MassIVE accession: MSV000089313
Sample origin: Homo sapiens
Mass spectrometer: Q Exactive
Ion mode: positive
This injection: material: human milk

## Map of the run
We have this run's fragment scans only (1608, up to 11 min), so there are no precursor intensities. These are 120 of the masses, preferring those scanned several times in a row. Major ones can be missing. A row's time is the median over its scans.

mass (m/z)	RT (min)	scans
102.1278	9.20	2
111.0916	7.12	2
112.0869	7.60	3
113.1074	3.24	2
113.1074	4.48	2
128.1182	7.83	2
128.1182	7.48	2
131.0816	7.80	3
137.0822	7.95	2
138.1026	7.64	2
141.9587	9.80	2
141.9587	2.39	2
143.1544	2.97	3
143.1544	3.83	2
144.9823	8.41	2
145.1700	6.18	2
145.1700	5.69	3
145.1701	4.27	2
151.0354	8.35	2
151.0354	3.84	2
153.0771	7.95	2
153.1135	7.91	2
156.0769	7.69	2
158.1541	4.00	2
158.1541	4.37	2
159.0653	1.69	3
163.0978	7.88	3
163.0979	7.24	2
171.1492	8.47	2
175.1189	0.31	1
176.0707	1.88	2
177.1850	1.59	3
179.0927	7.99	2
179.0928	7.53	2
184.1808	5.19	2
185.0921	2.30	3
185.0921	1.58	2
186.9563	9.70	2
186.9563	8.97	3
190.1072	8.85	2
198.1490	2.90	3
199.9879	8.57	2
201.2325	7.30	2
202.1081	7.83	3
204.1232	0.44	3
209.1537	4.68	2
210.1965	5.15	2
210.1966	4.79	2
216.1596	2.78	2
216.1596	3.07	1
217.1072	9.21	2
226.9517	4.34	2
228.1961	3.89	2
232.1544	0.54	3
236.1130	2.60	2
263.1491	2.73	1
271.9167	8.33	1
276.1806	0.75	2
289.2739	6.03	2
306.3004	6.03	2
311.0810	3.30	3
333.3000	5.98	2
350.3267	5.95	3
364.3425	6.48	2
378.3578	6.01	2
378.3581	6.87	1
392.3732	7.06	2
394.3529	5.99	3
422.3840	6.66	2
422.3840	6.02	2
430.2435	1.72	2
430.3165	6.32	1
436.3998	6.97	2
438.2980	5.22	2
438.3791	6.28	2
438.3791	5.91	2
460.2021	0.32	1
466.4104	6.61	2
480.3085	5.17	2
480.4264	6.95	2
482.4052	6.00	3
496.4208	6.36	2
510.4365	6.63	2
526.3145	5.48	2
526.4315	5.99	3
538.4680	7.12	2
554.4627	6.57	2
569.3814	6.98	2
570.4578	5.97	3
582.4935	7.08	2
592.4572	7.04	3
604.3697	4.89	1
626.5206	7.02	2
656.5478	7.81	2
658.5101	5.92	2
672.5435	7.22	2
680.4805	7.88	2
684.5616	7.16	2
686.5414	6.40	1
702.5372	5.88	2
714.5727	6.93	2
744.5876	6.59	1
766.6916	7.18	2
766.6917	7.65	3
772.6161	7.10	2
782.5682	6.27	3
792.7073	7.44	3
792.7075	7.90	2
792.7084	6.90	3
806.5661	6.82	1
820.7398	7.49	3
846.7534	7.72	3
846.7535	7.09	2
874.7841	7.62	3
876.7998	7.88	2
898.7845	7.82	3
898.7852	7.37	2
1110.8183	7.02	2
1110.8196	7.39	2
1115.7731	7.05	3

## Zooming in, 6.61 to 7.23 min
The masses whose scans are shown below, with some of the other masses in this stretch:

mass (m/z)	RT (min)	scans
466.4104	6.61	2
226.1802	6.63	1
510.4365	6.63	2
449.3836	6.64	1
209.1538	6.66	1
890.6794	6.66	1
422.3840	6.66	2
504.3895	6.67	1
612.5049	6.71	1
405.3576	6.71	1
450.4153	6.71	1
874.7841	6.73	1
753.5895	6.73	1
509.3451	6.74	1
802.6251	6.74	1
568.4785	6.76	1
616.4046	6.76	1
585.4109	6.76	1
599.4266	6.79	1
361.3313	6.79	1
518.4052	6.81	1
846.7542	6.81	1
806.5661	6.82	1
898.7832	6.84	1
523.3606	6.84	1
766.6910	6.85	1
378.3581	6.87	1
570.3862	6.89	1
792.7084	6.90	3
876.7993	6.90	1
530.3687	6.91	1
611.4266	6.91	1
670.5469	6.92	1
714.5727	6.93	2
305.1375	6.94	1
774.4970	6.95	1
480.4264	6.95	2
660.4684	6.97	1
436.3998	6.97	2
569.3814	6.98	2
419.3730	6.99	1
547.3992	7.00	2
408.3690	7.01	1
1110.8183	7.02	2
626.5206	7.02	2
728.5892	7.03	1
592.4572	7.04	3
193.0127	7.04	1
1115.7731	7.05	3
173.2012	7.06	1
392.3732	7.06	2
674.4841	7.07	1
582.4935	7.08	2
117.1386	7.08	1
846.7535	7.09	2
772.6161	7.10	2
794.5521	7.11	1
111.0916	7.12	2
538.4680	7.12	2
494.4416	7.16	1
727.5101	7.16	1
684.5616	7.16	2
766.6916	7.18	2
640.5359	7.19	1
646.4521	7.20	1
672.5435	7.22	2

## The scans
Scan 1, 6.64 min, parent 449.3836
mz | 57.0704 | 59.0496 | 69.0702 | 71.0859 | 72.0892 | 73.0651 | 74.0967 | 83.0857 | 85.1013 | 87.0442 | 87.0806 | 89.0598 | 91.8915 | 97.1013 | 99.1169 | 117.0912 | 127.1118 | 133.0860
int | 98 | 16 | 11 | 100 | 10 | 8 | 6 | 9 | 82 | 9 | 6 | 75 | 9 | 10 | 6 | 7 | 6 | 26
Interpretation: [M+H]+ of C25H52O6; a weak lead is CCCCCCCCCCCCCCCOCCOCCOCCOCCOCCO or something close to it. Confidence 0.59.
Annotated peaks:
- m/z 57.0704 C4H9+
- m/z 59.0496 C3H7O+
- m/z 69.0702 C5H9+
- m/z 71.0859 C5H11+
- m/z 73.0651 C4H9O+
- m/z 83.0857 C6H11+
- m/z 85.1013 C6H13+
- m/z 87.0442 C4H7O2+
- m/z 87.0806 C5H11O+
- m/z 97.1013 C7H13+
- m/z 99.1169 C7H15+
- m/z 117.0912 C6H13O2+
- m/z 127.1118 C8H15O+

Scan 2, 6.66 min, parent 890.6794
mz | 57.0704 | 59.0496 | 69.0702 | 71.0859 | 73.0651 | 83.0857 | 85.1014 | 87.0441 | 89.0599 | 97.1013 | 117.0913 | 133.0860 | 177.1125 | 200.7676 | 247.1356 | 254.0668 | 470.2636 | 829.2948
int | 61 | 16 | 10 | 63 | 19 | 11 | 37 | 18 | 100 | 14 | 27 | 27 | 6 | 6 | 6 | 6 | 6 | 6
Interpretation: [M+NH4]+ of C45H92O15; a weak lead is CCCCCCCCCCCCCCCCCOCCOCCOCCOCCOCCOCCOCCOCCOCCOCCOCCOCCOCCOCCO or something close to it. Confidence 0.51.
Annotated peaks:
- m/z 57.0704 C4H9+
- m/z 59.0496 C3H7O+
- m/z 69.0702 C5H9+
- m/z 71.0859 C5H11+
- m/z 73.0651 C4H9O+
- m/z 83.0857 C6H11+
- m/z 85.1014 C6H13+
- m/z 87.0441 C4H7O2+
- m/z 89.0599 C4H9O2+
- m/z 97.1013 C7H13+
- m/z 117.0913 C6H13O2+
- m/z 133.0860 C6H13O3+
- m/z 177.1125 C8H17O4+
- m/z 254.0668 C11H12NO6+

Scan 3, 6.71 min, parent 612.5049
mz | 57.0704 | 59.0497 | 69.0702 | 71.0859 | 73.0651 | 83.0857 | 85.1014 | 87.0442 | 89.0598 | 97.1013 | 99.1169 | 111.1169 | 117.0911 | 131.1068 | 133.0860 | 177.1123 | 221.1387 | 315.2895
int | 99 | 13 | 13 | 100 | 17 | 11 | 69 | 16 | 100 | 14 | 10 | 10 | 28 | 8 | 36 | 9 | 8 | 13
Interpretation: [M+NH4]+ of C32H66O9; a weak lead is CCCCCCCCCCCCOCC(C)OCC(C)OCC(C)OCC(C)OCCOCCOCCOCCO or something close to it. Confidence 0.56. Class: Organooxygen compounds.
Annotated peaks:
- m/z 57.0704 C4H9+
- m/z 59.0497 C3H7O+
- m/z 69.0702 C5H9+
- m/z 71.0859 C5H11+
- m/z 73.0651 C4H9O+
- m/z 83.0857 C6H11+
- m/z 85.1014 C6H13+
- m/z 87.0442 C4H7O2+
- m/z 97.1013 C7H13+
- m/z 99.1169 C7H15+
- m/z 111.1169 C8H15+
- m/z 117.0911 C6H13O2+
- m/z 131.1068 C7H15O2+
- m/z 315.2895 C19H39O3+

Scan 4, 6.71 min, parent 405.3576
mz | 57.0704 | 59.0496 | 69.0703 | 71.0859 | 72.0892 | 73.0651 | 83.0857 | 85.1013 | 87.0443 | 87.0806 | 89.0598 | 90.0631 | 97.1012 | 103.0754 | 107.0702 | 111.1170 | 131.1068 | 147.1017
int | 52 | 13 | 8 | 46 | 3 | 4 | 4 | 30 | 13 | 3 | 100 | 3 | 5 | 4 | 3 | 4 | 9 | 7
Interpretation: Ion C23H49O5+, likely [M+H]+ of C23H48O5; structure open. Confidence 0.79.
Annotated peaks:
- m/z 57.0704 C4H9+
- m/z 59.0496 C3H7O+
- m/z 69.0703 C5H9+
- m/z 71.0859 C5H11+
- m/z 73.0651 C4H9O+
- m/z 83.0857 C6H11+
- m/z 85.1013 C6H13+
- m/z 87.0443 C4H7O2+
- m/z 97.1012 C7H13+
- m/z 131.1068 C7H15O2+
- m/z 147.1017 C7H15O3+

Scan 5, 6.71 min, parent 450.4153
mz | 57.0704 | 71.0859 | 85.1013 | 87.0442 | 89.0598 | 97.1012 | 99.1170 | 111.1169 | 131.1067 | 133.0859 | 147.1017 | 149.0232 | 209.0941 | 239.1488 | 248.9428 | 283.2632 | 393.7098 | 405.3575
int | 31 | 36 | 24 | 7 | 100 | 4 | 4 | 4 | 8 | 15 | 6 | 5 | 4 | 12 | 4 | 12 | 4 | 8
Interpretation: [M+NH4]+ of C25H52O5; a weak lead is 2-[2-[2-(2-heptadecoxyethoxy)ethoxy]ethoxy]ethanol, CCCCCCCCCCCCCCCCCOCCOCCOCCOCCO or something close to it. Confidence 0.61.
Annotated peaks:
- m/z 57.0704 C4H9+
- m/z 71.0859 C5H11+
- m/z 85.1013 C6H13+
- m/z 87.0442 C4H7O2+
- m/z 99.1170 C7H15+
- m/z 131.1067 C7H15O2+
- m/z 147.1017 C7H15O3+
- m/z 405.3575 C23H49O5+ loss of C2H7N

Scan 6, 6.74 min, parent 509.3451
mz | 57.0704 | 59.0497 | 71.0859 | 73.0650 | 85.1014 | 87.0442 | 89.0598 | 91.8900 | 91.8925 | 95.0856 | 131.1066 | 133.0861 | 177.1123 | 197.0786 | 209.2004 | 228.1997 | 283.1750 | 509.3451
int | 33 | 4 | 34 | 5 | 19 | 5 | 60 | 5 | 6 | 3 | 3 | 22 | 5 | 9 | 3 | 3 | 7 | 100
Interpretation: Ion C27H50NaO7+, likely [M+Na]+ of C27H50O7; structure open. This scan alone may not settle the call. Confidence 0.77.
Annotated peaks:
- m/z 57.0704 C4H9+
- m/z 59.0497 C3H7O+
- m/z 71.0859 C5H11+
- m/z 73.0650 C4H9O+
- m/z 85.1014 C6H13+
- m/z 87.0442 C4H7O2+
- m/z 95.0856 C7H11+
- m/z 131.1066 C7H15O2+
- m/z 197.0786 C8H14NaO4+
- m/z 283.1750 C12H27O7+
- m/z 509.3451 precursor

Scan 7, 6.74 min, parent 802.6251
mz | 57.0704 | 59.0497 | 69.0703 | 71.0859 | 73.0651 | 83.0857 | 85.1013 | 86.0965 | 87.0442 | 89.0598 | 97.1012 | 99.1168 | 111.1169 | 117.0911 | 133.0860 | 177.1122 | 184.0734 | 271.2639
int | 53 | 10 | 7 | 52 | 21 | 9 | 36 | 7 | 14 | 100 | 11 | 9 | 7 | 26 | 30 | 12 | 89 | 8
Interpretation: Small ions: 133.0860 C6H13O3+, 117.0911 C6H13O2+, 111.1169 C8H15+, 99.1168 C7H15+, 97.1012 C7H13+, 89.0598 C4H9O2+, 87.0442 C4H7O2+, 86.0965 C5H12N+, 85.1013 C6H13+, 83.0857 C6H11+, 73.0651 C4H9O+, 71.0859 C5H11+, 69.0703 C5H9+, 59.0497 C3H7O+, 57.0704 C4H9+.

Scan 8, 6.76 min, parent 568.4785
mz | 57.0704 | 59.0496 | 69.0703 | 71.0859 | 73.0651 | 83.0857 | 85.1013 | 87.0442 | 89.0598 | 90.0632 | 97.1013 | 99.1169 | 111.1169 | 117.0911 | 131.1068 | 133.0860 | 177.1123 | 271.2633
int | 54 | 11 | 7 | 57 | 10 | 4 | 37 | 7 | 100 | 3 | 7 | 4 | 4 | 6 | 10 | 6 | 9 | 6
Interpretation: [M+NH4]+ of C30H62O8; a weak lead is CCCCCCCCCCCCOCCOCCOCCOCCOCCOCCOCCOCCCC or something close to it. Confidence 0.58.
Annotated peaks:
- m/z 57.0704 C4H9+
- m/z 59.0496 C3H7O+
- m/z 69.0703 C5H9+
- m/z 71.0859 C5H11+
- m/z 73.0651 C4H9O+
- m/z 83.0857 C6H11+
- m/z 85.1013 C6H13+
- m/z 87.0442 C4H7O2+
- m/z 97.1013 C7H13+
- m/z 111.1169 C8H15+
- m/z 117.0911 C6H13O2+
- m/z 131.1068 C7H15O2+
- m/z 271.2633 C17H35O2+

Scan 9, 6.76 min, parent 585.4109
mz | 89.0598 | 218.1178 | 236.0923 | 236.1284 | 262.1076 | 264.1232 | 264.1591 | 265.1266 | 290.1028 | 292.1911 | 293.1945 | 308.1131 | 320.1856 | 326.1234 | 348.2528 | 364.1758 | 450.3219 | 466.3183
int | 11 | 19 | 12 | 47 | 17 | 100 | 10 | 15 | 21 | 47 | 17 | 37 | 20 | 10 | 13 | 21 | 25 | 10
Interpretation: Small ions: 89.0598 C4H9O2+.

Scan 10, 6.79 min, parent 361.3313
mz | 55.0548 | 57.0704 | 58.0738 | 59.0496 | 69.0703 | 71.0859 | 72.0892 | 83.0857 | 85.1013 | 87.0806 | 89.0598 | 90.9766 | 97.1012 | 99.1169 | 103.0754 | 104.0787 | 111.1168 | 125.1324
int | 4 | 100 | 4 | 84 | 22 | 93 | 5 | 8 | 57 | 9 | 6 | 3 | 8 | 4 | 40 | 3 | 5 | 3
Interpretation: [M+H]+ of C21H44O4; a weak lead is 1-[1-(1-dodecoxypropan-2-yloxy)propan-2-yloxy]propan-2-ol, CCCCCCCCCCCCOCC(C)OCC(C)OCC(C)O or something close to it. Confidence 0.51. Class: Organooxygen compounds.
Annotated peaks:
- m/z 57.0704 C4H9+
- m/z 59.0496 C3H7O+
- m/z 69.0703 C5H9+
- m/z 71.0859 C5H11+
- m/z 83.0857 C6H11+
- m/z 85.1013 C6H13+
- m/z 87.0806 C5H11O+
- m/z 97.1012 C7H13+
- m/z 103.0754 C5H11O2+
- m/z 111.1168 C8H15+

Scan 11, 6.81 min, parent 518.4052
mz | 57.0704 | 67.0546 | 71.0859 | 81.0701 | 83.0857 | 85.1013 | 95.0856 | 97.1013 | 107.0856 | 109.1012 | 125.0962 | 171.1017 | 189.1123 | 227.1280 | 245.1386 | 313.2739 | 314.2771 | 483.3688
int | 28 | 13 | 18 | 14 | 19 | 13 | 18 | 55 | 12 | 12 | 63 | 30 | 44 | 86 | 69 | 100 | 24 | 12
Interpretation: Tentative composition C28H56NO7+.
Annotated peaks:
- m/z 57.0704 C4H9+
- m/z 67.0546 C5H7+
- m/z 71.0859 C5H11+
- m/z 81.0701 C6H9+
- m/z 83.0857 C6H11+
- m/z 85.1013 C6H13+
- m/z 95.0856 C7H11+
- m/z 97.1013 C7H13+
- m/z 107.0856 C8H11+
- m/z 109.1012 C8H13+
- m/z 125.0962 C8H13O+
- m/z 171.1017 C9H15O3+
- m/z 189.1123 C9H17O4+
- m/z 227.1280 C12H19O4+
- m/z 245.1386 C12H21O5+
- m/z 313.2739 C19H37O3+
- m/z 483.3688 C28H51O6+ loss of H2O + NH3

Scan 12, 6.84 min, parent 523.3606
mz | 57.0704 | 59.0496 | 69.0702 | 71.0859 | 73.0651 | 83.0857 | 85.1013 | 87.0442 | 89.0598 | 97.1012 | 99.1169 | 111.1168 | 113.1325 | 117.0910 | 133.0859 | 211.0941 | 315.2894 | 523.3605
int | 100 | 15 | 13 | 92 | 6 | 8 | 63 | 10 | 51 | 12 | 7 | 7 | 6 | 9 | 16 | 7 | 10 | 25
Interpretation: Tentative composition C28H52NaO7+.
Annotated peaks:
- m/z 57.0704 C4H9+
- m/z 59.0496 C3H7O+
- m/z 69.0702 C5H9+
- m/z 71.0859 C5H11+
- m/z 73.0651 C4H9O+
- m/z 83.0857 C6H11+
- m/z 85.1013 C6H13+
- m/z 87.0442 C4H7O2+
- m/z 97.1012 C7H13+
- m/z 99.1169 C7H15+
- m/z 111.1168 C8H15+
- m/z 113.1325 C8H17+
- m/z 117.0910 C6H13O2+
- m/z 211.0941 C9H16NaO4+
- m/z 315.2894 C19H39O3+
- m/z 523.3605 precursor

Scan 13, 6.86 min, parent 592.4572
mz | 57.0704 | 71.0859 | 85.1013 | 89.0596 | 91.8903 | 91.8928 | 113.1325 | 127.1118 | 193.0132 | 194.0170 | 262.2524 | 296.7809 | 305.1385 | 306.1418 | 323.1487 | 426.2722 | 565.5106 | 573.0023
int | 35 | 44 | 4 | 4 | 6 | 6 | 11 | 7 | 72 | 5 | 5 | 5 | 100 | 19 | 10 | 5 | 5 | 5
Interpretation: Ion C35H62NO6+, likely [M+NH4]+ of C35H58O6; structure open. Confidence 0.94.
Annotated peaks:
- m/z 57.0704 C4H9+
- m/z 71.0859 C5H11+
- m/z 85.1013 C6H13+
- m/z 113.1325 C8H17+
- m/z 127.1118 C8H15O+
- m/z 193.0132 C9H5O5+
- m/z 262.2524 C18H32N+
- m/z 305.1385 C17H21O5+
- m/z 323.1487 C17H23O6+
Structure candidates for C35H58O6 [M+NH4]+, most likely first:
- CC(C)CCCCCCCOC(=O)c1cc(C(=O)OCCCCCC(C)C)ccc1C(=O)OCCCCCC(C)C: 19%
- CC(C)CCCCCCCOC(=O)c1ccc(C(=O)OCCCCCC(C)C)cc1C(=O)OCCCCCC(C)C: 15%
- CC(C)CCCCCCCOC(=O)c1ccc(C(=O)OCCCCCC(C)C)c(C(=O)OCCCCCC(C)C)c1: 11%
- other: 55%

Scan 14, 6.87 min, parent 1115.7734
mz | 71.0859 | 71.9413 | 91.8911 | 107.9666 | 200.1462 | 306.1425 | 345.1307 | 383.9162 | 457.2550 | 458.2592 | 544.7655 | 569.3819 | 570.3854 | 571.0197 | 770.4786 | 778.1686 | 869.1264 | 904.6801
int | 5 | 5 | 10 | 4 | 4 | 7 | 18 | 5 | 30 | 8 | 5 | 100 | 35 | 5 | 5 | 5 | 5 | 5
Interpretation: Tentative composition C66H108NaO12+. Some main peaks are unassigned, so the spectrum may be mixed.

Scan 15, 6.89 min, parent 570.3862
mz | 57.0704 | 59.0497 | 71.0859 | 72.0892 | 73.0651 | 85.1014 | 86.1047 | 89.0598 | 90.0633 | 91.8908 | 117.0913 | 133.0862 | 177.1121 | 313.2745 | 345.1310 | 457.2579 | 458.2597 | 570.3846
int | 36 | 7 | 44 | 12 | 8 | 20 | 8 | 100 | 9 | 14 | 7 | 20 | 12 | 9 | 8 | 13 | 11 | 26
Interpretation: Small ions: 133.0862 C6H13O3+, 117.0913 C6H13O2+, 89.0598 C4H9O2+, 85.1014 C6H13+, 73.0651 C4H9O+, 71.0859 C5H11+, 59.0497 C3H7O+.

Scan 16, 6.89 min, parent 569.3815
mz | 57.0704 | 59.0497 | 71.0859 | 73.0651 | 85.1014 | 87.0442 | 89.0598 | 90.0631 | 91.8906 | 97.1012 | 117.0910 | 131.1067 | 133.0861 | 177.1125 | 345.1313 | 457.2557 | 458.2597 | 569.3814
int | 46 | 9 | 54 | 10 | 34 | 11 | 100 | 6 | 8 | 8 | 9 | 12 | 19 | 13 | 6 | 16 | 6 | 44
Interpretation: [M+Na]+ of C33H54O6; a weak lead is tris(2-methylheptyl) benzene-1,2,4-tricarboxylate, CCCCCC(C)COC(=O)c1ccc(C(=O)OCC(C)CCCCC)c(C(=O)OCC(C)CCCCC)c1 or something close to it. This ion alone may not settle the call. Confidence 0.52.
Annotated peaks:
- m/z 57.0704 C4H9+
- m/z 59.0497 C3H7O+
- m/z 71.0859 C5H11+
- m/z 73.0651 C4H9O+
- m/z 85.1014 C6H13+
- m/z 87.0442 C4H7O2+
- m/z 97.1012 C7H13+
- m/z 117.0910 C6H13O2+
- m/z 131.1067 C7H15O2+
- m/z 345.1313 C17H22NaO6+
- m/z 457.2557 C25H38NaO6+ loss of C8H16
- m/z 569.3814 precursor

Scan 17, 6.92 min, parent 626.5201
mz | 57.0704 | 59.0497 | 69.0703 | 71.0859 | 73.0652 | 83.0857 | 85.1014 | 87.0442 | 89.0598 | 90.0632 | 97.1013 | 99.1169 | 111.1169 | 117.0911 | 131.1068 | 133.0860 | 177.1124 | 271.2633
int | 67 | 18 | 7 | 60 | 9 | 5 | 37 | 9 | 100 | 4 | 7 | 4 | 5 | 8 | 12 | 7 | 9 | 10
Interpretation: Ion C33H72NO9+, likely [M+NH4]+ of C33H68O9; structure open. Confidence 0.93.
Annotated peaks:
- m/z 57.0704 C4H9+
- m/z 59.0497 C3H7O+
- m/z 69.0703 C5H9+
- m/z 71.0859 C5H11+
- m/z 73.0652 C4H9O+
- m/z 83.0857 C6H11+
- m/z 85.1014 C6H13+
- m/z 87.0442 C4H7O2+
- m/z 97.1013 C7H13+
- m/z 111.1169 C8H15+
- m/z 117.0911 C6H13O2+
- m/z 131.1068 C7H15O2+
- m/z 271.2633 C17H35O2+
Structure candidates for C33H68O9 [M+NH4]+, most likely first:
- CCCCCCCCCCCCCCCCCOCCOCCOCCOCCOCCOCCOCCOCCO: 18%
- CCCCCCCCCCCCCCCOCC(C)OCC(C)OCCOCCOCCOCCOCCOCCO: 9%
- CCCCCCCCCCCCOCC(C)OCC(C)OCC(C)OCC(C)OCC(C)OCCOCCOCCO: 6%
- other: 67%

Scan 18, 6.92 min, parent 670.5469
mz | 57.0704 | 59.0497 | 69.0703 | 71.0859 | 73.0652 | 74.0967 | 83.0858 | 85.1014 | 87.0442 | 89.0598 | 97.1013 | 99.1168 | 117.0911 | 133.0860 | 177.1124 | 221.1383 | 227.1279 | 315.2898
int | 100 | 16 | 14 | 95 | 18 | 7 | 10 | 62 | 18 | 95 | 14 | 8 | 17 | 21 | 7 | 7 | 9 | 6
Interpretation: Ion C35H76NO10+, likely [M+NH4]+ of C35H72O10; structure open. Confidence 0.95.
Annotated peaks:
- m/z 57.0704 C4H9+
- m/z 59.0497 C3H7O+
- m/z 69.0703 C5H9+
- m/z 71.0859 C5H11+
- m/z 73.0652 C4H9O+
- m/z 83.0858 C6H11+
- m/z 85.1014 C6H13+
- m/z 87.0442 C4H7O2+
- m/z 97.1013 C7H13+
- m/z 99.1168 C7H15+
- m/z 117.0911 C6H13O2+
- m/z 227.1279 C12H19O4+
- m/z 315.2898 C19H39O3+
Structure candidates for C35H72O10 [M+NH4]+, most likely first:
- CCCCCCCCCCCCOCC(C)OCC(C)OCC(C)OCC(C)OCC(C)OCCOCCOCCOCCO: 7%
- CCCCCCCCCCCCOCCOCCOCCOCCOCCOCCOCCOCCOCCOCCCCC: 7%
- CCCCCCCCCCCCOCCOCCOCCOCCOC(C)COC(C)COC(C)COC(C)COC(C)CO: 5%
- CCCCCCCCCCCCOCCOCCOCCOCCOCCOCCOCCOCCOCCOCC(C)CC: 5%
- other: 76%

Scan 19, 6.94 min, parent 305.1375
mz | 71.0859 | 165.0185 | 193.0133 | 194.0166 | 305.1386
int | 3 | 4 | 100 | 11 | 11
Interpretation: Formula candidates: C17H21O5+ 0.41.

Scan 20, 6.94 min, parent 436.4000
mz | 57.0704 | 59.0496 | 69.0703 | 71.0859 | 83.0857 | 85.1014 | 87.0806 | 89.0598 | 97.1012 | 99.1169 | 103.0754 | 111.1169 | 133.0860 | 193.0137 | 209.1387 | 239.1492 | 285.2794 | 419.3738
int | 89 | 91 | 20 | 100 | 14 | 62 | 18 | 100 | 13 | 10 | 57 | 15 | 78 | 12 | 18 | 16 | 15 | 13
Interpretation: [M+NH4]+ of C24H50O5; a weak lead is 2-[2-[2-(2-hexadecoxyethoxy)ethoxy]ethoxy]ethanol, CCCCCCCCCCCCCCCCOCCOCCOCCOCCO or something close to it. Confidence 0.50.
Annotated peaks:
- m/z 57.0704 C4H9+
- m/z 59.0496 C3H7O+
- m/z 69.0703 C5H9+
- m/z 71.0859 C5H11+
- m/z 83.0857 C6H11+
- m/z 85.1014 C6H13+
- m/z 87.0806 C5H11O+
- m/z 97.1012 C7H13+
- m/z 99.1169 C7H15+
- m/z 103.0754 C5H11O2+
- m/z 111.1169 C8H15+
- m/z 209.1387 C9H21O5+
- m/z 419.3738 C24H51O5+ loss of NH3
Structure candidates for C24H50O5 [M+NH4]+, most likely first:
- 2-[2-[2-(2-hexadecoxyethoxy)ethoxy]ethoxy]ethanol, CCCCCCCCCCCCCCCCOCCOCCOCCOCCO: 11%
- other: 89%

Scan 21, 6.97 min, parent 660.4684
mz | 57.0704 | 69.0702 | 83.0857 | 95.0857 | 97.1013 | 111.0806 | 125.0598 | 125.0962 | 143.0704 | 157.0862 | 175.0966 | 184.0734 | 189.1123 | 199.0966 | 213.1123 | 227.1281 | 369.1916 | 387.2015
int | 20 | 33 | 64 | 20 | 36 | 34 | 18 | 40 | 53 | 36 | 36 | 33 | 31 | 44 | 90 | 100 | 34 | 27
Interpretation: Formula candidates: C35H66NO10+ 0.79. If right, neutral C35H62O10, [M+NH4]+. If C35H66NO10+: fragment formulas: 387.2015 C19H31O8+, 227.1281 C12H19O4+, 213.1123 C11H17O4+, 199.0966 C10H15O4+, 189.1123 C9H17O4+, 175.0966 C8H15O4+, 157.0862 C8H13O3+, 143.0704 C7H11O3+, 125.0962 C8H13O+, 125.0598 C7H9O2+, 111.0806 C7H11O+, 97.1013 C7H13+, 95.0857 C7H11+, 83.0857 C6H11+, 69.0702 C5H9+, 57.0704 C4H9+.

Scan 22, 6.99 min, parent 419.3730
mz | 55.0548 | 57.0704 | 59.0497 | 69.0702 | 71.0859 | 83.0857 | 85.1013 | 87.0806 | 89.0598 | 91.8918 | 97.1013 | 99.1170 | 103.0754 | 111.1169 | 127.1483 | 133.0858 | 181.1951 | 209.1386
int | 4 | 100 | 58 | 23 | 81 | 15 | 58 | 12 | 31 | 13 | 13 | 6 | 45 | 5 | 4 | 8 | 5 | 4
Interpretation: Comes out with scan 20, and the two masses fit one molecule, C24H50O5, as [M+NH4]+ there and [M+H]+ here. The ion is then C24H51O5+.
Annotated peaks:
- m/z 55.0548 C4H7+
- m/z 57.0704 C4H9+
- m/z 59.0497 C3H7O+
- m/z 69.0702 C5H9+
- m/z 71.0859 C5H11+
- m/z 83.0857 C6H11+
- m/z 85.1013 C6H13+
- m/z 87.0806 C5H11O+
- m/z 97.1013 C7H13+
- m/z 99.1170 C7H15+
- m/z 103.0754 C5H11O2+
- m/z 111.1169 C8H15+
- m/z 127.1483 C9H19+
- m/z 181.1951 C13H25+
- m/z 209.1386 C9H21O5+
Structure candidates for C24H50O5 [M+H]+, most likely first:
- CCCCCCCCCCCCOCC(C)OCC(C)OCC(C)OCC(C)O: 9%
- CCCCCCCCCCCCCOCC(C)OCC(C)OCC(C)OCCO (in silico): 3%
- other: 88%

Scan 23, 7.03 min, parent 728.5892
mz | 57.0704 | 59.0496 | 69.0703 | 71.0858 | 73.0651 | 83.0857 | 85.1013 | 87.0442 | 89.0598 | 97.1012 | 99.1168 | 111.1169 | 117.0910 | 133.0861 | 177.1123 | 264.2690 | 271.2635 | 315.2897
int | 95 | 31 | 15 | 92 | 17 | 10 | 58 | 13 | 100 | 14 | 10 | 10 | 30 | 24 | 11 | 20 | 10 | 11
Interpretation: [M+NH4]+ of C38H78O11; a weak lead is CCCCCCCCCCCCCCCCCCOCCOCCOCCOCCOCCOCCOCCOCCOCCOCCO or something close to it. Confidence 0.66.
Annotated peaks:
- m/z 57.0704 C4H9+
- m/z 59.0496 C3H7O+
- m/z 69.0703 C5H9+
- m/z 71.0858 C5H11+
- m/z 73.0651 C4H9O+
- m/z 83.0857 C6H11+
- m/z 85.1013 C6H13+
- m/z 87.0442 C4H7O2+
- m/z 97.1012 C7H13+
- m/z 99.1168 C7H15+
- m/z 111.1169 C8H15+
- m/z 117.0910 C6H13O2+
- m/z 264.2690 C18H34N+
- m/z 271.2635 C17H35O2+
- m/z 315.2897 C19H39O3+

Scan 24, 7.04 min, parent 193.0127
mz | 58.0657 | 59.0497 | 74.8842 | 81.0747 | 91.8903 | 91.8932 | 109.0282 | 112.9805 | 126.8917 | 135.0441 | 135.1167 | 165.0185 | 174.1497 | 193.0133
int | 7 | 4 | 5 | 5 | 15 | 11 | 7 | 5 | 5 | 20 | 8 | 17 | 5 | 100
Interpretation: Neutral losses: CO to 165.0185.

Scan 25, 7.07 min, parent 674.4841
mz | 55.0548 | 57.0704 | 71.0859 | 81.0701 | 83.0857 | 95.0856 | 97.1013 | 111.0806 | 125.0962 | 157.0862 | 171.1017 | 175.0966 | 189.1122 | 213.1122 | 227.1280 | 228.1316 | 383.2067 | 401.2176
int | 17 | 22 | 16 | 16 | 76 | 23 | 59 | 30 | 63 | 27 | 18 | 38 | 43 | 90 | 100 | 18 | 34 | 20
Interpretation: Tentative composition C36H68NO10+.
Annotated peaks:
- m/z 55.0548 C4H7+
- m/z 57.0704 C4H9+
- m/z 71.0859 C5H11+
- m/z 81.0701 C6H9+
- m/z 83.0857 C6H11+
- m/z 95.0856 C7H11+
- m/z 97.1013 C7H13+
- m/z 111.0806 C7H11O+
- m/z 125.0962 C8H13O+
- m/z 157.0862 C8H13O3+
- m/z 171.1017 C9H15O3+
- m/z 175.0966 C8H15O4+
- m/z 189.1122 C9H17O4+
- m/z 213.1122 C11H17O4+
- m/z 227.1280 C12H19O4+
- m/z 401.2176 C20H33O8+

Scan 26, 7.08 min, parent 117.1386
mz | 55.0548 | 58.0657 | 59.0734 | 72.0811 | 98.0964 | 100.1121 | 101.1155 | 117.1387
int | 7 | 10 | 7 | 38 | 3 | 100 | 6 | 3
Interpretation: Ion C6H17N2+, likely [M+H]+ of C6H16N2; structure open. Confidence 0.97.
Annotated peaks:
- m/z 55.0548 C4H7+
- m/z 58.0657 C3H8N+ loss of C3H9N
- m/z 72.0811 C4H10N+ loss of C2H7N
- m/z 100.1121 C6H14N+ loss of NH3
- m/z 117.1387 precursor

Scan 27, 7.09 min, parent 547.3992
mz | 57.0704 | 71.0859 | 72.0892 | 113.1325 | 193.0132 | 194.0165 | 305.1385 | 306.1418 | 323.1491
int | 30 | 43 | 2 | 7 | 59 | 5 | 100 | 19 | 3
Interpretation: Ion C33H55O6+, likely [M+H]+ of C33H54O6; structure open. Confidence 1.00. Class: Benzene and substituted derivatives.
Annotated peaks:
- m/z 57.0704 C4H9+
- m/z 71.0859 C5H11+
- m/z 113.1325 C8H17+
- m/z 193.0132 C9H5O5+
- m/z 305.1385 C17H21O5+

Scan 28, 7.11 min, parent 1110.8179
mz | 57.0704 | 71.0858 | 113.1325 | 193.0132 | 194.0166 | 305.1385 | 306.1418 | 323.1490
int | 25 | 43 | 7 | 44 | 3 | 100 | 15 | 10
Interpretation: [2M+NH4]+ of C33H54O6; a weak lead is tris(2-methylheptyl) benzene-1,2,4-tricarboxylate, CCCCCC(C)COC(=O)c1ccc(C(=O)OCC(C)CCCCC)c(C(=O)OCC(C)CCCCC)c1 or something close to it. Confidence 0.52. Class: Benzene and substituted derivatives. This ion alone may not settle the call.
Annotated peaks:
- m/z 57.0704 C4H9+
- m/z 71.0858 C5H11+
- m/z 113.1325 C8H17+
- m/z 193.0132 C9H5O5+
- m/z 305.1385 C17H21O5+
- m/z 323.1490 C17H23O6+

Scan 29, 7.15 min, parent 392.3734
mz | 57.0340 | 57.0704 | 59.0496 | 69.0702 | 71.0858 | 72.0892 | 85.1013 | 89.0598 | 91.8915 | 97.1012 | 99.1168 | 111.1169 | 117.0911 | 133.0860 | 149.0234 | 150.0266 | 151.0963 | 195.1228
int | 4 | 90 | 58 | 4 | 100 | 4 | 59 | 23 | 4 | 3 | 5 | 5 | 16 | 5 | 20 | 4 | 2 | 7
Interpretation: Ion C22H50NO4+, likely [M+NH4]+ of C22H46O4; structure open. Confidence 0.94. Class: Organooxygen compounds.
Annotated peaks:
- m/z 57.0704 C4H9+
- m/z 59.0496 C3H7O+
- m/z 69.0702 C5H9+
- m/z 71.0858 C5H11+
- m/z 85.1013 C6H13+
- m/z 99.1168 C7H15+
- m/z 111.1169 C8H15+
- m/z 117.0911 C6H13O2+
Structure candidates for C22H46O4 [M+NH4]+, most likely first:
- CCCCCCCCCCCCCOCC(C)OCC(C)OCC(C)O (in silico): 10%
- other: 90%

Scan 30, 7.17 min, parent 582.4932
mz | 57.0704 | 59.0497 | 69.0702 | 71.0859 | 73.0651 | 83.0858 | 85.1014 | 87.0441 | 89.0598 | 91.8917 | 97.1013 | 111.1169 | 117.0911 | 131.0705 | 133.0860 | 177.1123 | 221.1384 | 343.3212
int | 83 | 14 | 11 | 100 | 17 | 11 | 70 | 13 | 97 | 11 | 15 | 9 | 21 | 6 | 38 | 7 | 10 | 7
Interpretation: Ion C31H68NO8+, likely [M+NH4]+ of C31H64O8; structure open. Confidence 0.95. Class: Organooxygen compounds.
Annotated peaks:
- m/z 57.0704 C4H9+
- m/z 59.0497 C3H7O+
- m/z 69.0702 C5H9+
- m/z 71.0859 C5H11+
- m/z 73.0651 C4H9O+
- m/z 83.0858 C6H11+
- m/z 85.1014 C6H13+
- m/z 87.0441 C4H7O2+
- m/z 97.1013 C7H13+
- m/z 111.1169 C8H15+
- m/z 117.0911 C6H13O2+
- m/z 131.0705 C6H11O3+
Structure candidates for C31H64O8 [M+NH4]+, most likely first:
- CCCCCCCCCCCCOCC(C)OCC(C)OCC(C)OCC(C)OCC(C)OCCOCCO: 9%
- CCCCCCCCCCCCCOCC(C)OCC(C)OCC(C)OCC(C)OCCOCCOCCO: 4%
- other: 87%

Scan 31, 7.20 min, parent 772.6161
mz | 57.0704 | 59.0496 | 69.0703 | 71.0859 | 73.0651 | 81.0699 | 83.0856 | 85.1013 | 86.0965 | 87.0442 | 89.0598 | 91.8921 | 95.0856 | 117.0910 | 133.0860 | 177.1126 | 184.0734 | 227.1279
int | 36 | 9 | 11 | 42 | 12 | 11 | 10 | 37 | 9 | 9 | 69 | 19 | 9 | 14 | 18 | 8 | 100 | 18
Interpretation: Small ions: 133.0860 C6H13O3+, 117.0910 C6H13O2+, 95.0856 C7H11+, 89.0598 C4H9O2+, 87.0442 C4H7O2+, 86.0965 C5H12N+, 85.1013 C6H13+, 83.0856 C6H11+, 81.0699 C6H9+, 73.0651 C4H9O+, 71.0859 C5H11+, 69.0703 C5H9+, 59.0496 C3H7O+, 57.0704 C4H9+.

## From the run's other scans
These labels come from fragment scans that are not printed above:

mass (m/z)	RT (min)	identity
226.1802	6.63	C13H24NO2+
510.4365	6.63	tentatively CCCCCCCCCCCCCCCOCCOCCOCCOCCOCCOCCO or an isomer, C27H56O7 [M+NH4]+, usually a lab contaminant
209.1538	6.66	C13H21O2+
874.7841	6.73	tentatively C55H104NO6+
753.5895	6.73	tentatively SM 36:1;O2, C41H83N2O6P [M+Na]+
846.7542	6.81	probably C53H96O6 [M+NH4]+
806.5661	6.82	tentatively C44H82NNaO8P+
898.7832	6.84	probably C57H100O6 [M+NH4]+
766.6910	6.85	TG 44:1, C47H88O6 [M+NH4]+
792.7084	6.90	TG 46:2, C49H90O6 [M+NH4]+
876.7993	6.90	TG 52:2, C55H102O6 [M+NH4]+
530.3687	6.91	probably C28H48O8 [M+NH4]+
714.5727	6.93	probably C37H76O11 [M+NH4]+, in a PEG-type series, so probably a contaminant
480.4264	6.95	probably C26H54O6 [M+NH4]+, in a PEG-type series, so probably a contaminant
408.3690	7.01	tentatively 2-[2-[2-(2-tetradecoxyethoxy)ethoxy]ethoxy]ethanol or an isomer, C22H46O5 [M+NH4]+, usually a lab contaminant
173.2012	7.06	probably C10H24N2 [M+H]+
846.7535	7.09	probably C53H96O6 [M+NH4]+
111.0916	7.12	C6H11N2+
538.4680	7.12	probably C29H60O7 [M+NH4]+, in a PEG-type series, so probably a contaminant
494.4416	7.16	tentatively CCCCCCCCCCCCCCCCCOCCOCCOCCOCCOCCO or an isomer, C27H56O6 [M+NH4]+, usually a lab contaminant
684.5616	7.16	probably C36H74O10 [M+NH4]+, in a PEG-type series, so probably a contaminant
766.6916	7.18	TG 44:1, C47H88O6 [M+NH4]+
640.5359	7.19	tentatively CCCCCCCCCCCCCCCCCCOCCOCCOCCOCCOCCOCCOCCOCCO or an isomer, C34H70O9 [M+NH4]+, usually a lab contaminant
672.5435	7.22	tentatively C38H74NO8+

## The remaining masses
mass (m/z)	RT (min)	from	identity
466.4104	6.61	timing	probably [M+NH4]+ of the molecule that gives 449.3836 (tentatively CCCCCCCCCCCCCCCOCCOCCOCCOCCOCCO or an isomer), usually a lab contaminant
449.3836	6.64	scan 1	tentatively CCCCCCCCCCCCCCCOCCOCCOCCOCCOCCO or an isomer, C25H52O6 [M+H]+, usually a lab contaminant
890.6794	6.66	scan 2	tentatively CCCCCCCCCCCCCCCCCOCCOCCOCCOCCOCCOCCOCCOCCOCCOCCOCCOCCOCCOCCO or an isomer, C45H92O15 [M+NH4]+, usually a lab contaminant
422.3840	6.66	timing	probably [M+NH4]+ of the molecule that gives 405.3576 (C23H48O5)
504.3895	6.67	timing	probably [M+NH4]+ of the molecule that gives 509.3451 (C27H50O7)
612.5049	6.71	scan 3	tentatively CCCCCCCCCCCCOCC(C)OCC(C)OCC(C)OCC(C)OCCOCCOCCOCCO or an isomer, C32H66O9 [M+NH4]+, usually a lab contaminant
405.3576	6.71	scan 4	probably C23H48O5 [M+H]+
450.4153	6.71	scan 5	tentatively 2-[2-[2-(2-heptadecoxyethoxy)ethoxy]ethoxy]ethanol or an isomer, C25H52O5 [M+NH4]+, usually a lab contaminant
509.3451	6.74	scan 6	probably C27H50O7 [M+Na]+
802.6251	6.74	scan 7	unassigned
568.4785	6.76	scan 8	tentatively CCCCCCCCCCCCOCCOCCOCCOCCOCCOCCOCCOCCCC or an isomer, C30H62O8 [M+NH4]+, usually a lab contaminant
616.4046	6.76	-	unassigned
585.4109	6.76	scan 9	unassigned
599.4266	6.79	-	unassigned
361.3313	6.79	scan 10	tentatively 1-[1-(1-dodecoxypropan-2-yloxy)propan-2-yloxy]propan-2-ol or an isomer, C21H44O4 [M+H]+, usually a lab contaminant
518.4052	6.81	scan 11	tentatively C28H56NO7+
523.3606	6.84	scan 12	tentatively C28H52NaO7+
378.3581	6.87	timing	probably [M+NH4]+ of the molecule that gives 361.3313 (C21H44O4), usually a lab contaminant
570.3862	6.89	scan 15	unassigned
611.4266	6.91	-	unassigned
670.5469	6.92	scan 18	probably C35H72O10 [M+NH4]+, in a PEG-type series, so probably a contaminant
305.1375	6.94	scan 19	unassigned
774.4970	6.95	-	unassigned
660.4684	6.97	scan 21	unassigned
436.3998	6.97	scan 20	tentatively 2-[2-[2-(2-hexadecoxyethoxy)ethoxy]ethoxy]ethanol or an isomer, C24H50O5 [M+NH4]+, usually a lab contaminant
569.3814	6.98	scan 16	tentatively tris(2-methylheptyl) benzene-1,2,4-tricarboxylate or an isomer, C33H54O6 [M+Na]+, usually a lab contaminant
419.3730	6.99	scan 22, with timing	probably [M+H]+ of the molecule that gives 436.3998 (C24H50O5), usually a lab contaminant
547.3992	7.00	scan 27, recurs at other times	probably C33H54O6 [M+H]+ (perhaps background, or a peak's tail)
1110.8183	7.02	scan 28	tentatively tris(2-methylheptyl) benzene-1,2,4-tricarboxylate or an isomer, C33H54O6 [2M+NH4]+, usually a lab contaminant
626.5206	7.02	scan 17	probably C33H68O9 [M+NH4]+, in a PEG-type series, so probably a contaminant
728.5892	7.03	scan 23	tentatively CCCCCCCCCCCCCCCCCCOCCOCCOCCOCCOCCOCCOCCOCCOCCOCCO or an isomer, C38H78O11 [M+NH4]+, usually a lab contaminant
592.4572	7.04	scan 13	probably C35H58O6 [M+NH4]+
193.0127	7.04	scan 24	unassigned
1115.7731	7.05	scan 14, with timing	probably [2M+Na]+ of the molecule that gives 569.3814 (C33H54O6), usually a lab contaminant
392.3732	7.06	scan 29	probably C22H46O4 [M+NH4]+, in a PEG-type series, so probably a contaminant
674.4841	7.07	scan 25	tentatively C36H68NO10+
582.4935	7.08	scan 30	probably C31H64O8 [M+NH4]+, in a PEG-type series, so probably a contaminant
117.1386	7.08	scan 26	probably C6H16N2 [M+H]+
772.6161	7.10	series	probably a PEG-type polymer or detergent, in a series with steps of C2H4O
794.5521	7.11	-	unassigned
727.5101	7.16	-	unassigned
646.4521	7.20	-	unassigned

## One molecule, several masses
- At 6.64 min, 2 masses probably come from one molecule, tentatively CCCCCCCCCCCCCCCOCCOCCOCCOCCOCCO or an isomer (C25H52O6), usually a lab contaminant: 449.3836 [M+H]+ and 466.4104 [M+NH4]+.
- At 6.71 min, 2 masses probably come from one molecule, C23H48O5: 405.3576 [M+H]+ and 422.3840 [M+NH4]+.
- At 6.74 min, 2 masses probably come from one molecule, C27H50O7: 509.3451 [M+Na]+ and 504.3895 [M+NH4]+.
- At 6.79 min, 2 masses probably come from one molecule, tentatively 1-[1-(1-dodecoxypropan-2-yloxy)propan-2-yloxy]propan-2-ol or an isomer (C21H44O4), usually a lab contaminant: 361.3313 [M+H]+ and 378.3581 [M+NH4]+.
- At 6.97 min, 2 masses probably come from one molecule, tentatively 2-[2-[2-(2-hexadecoxyethoxy)ethoxy]ethoxy]ethanol or an isomer (C24H50O5), usually a lab contaminant: 436.3998 [M+NH4]+ and 419.3730 [M+H]+.
- At 6.98 min, 2 masses probably come from one molecule, tentatively tris(2-methylheptyl) benzene-1,2,4-tricarboxylate or an isomer (C33H54O6), usually a lab contaminant: 569.3814 [M+Na]+ and 1115.7731 [2M+Na]+.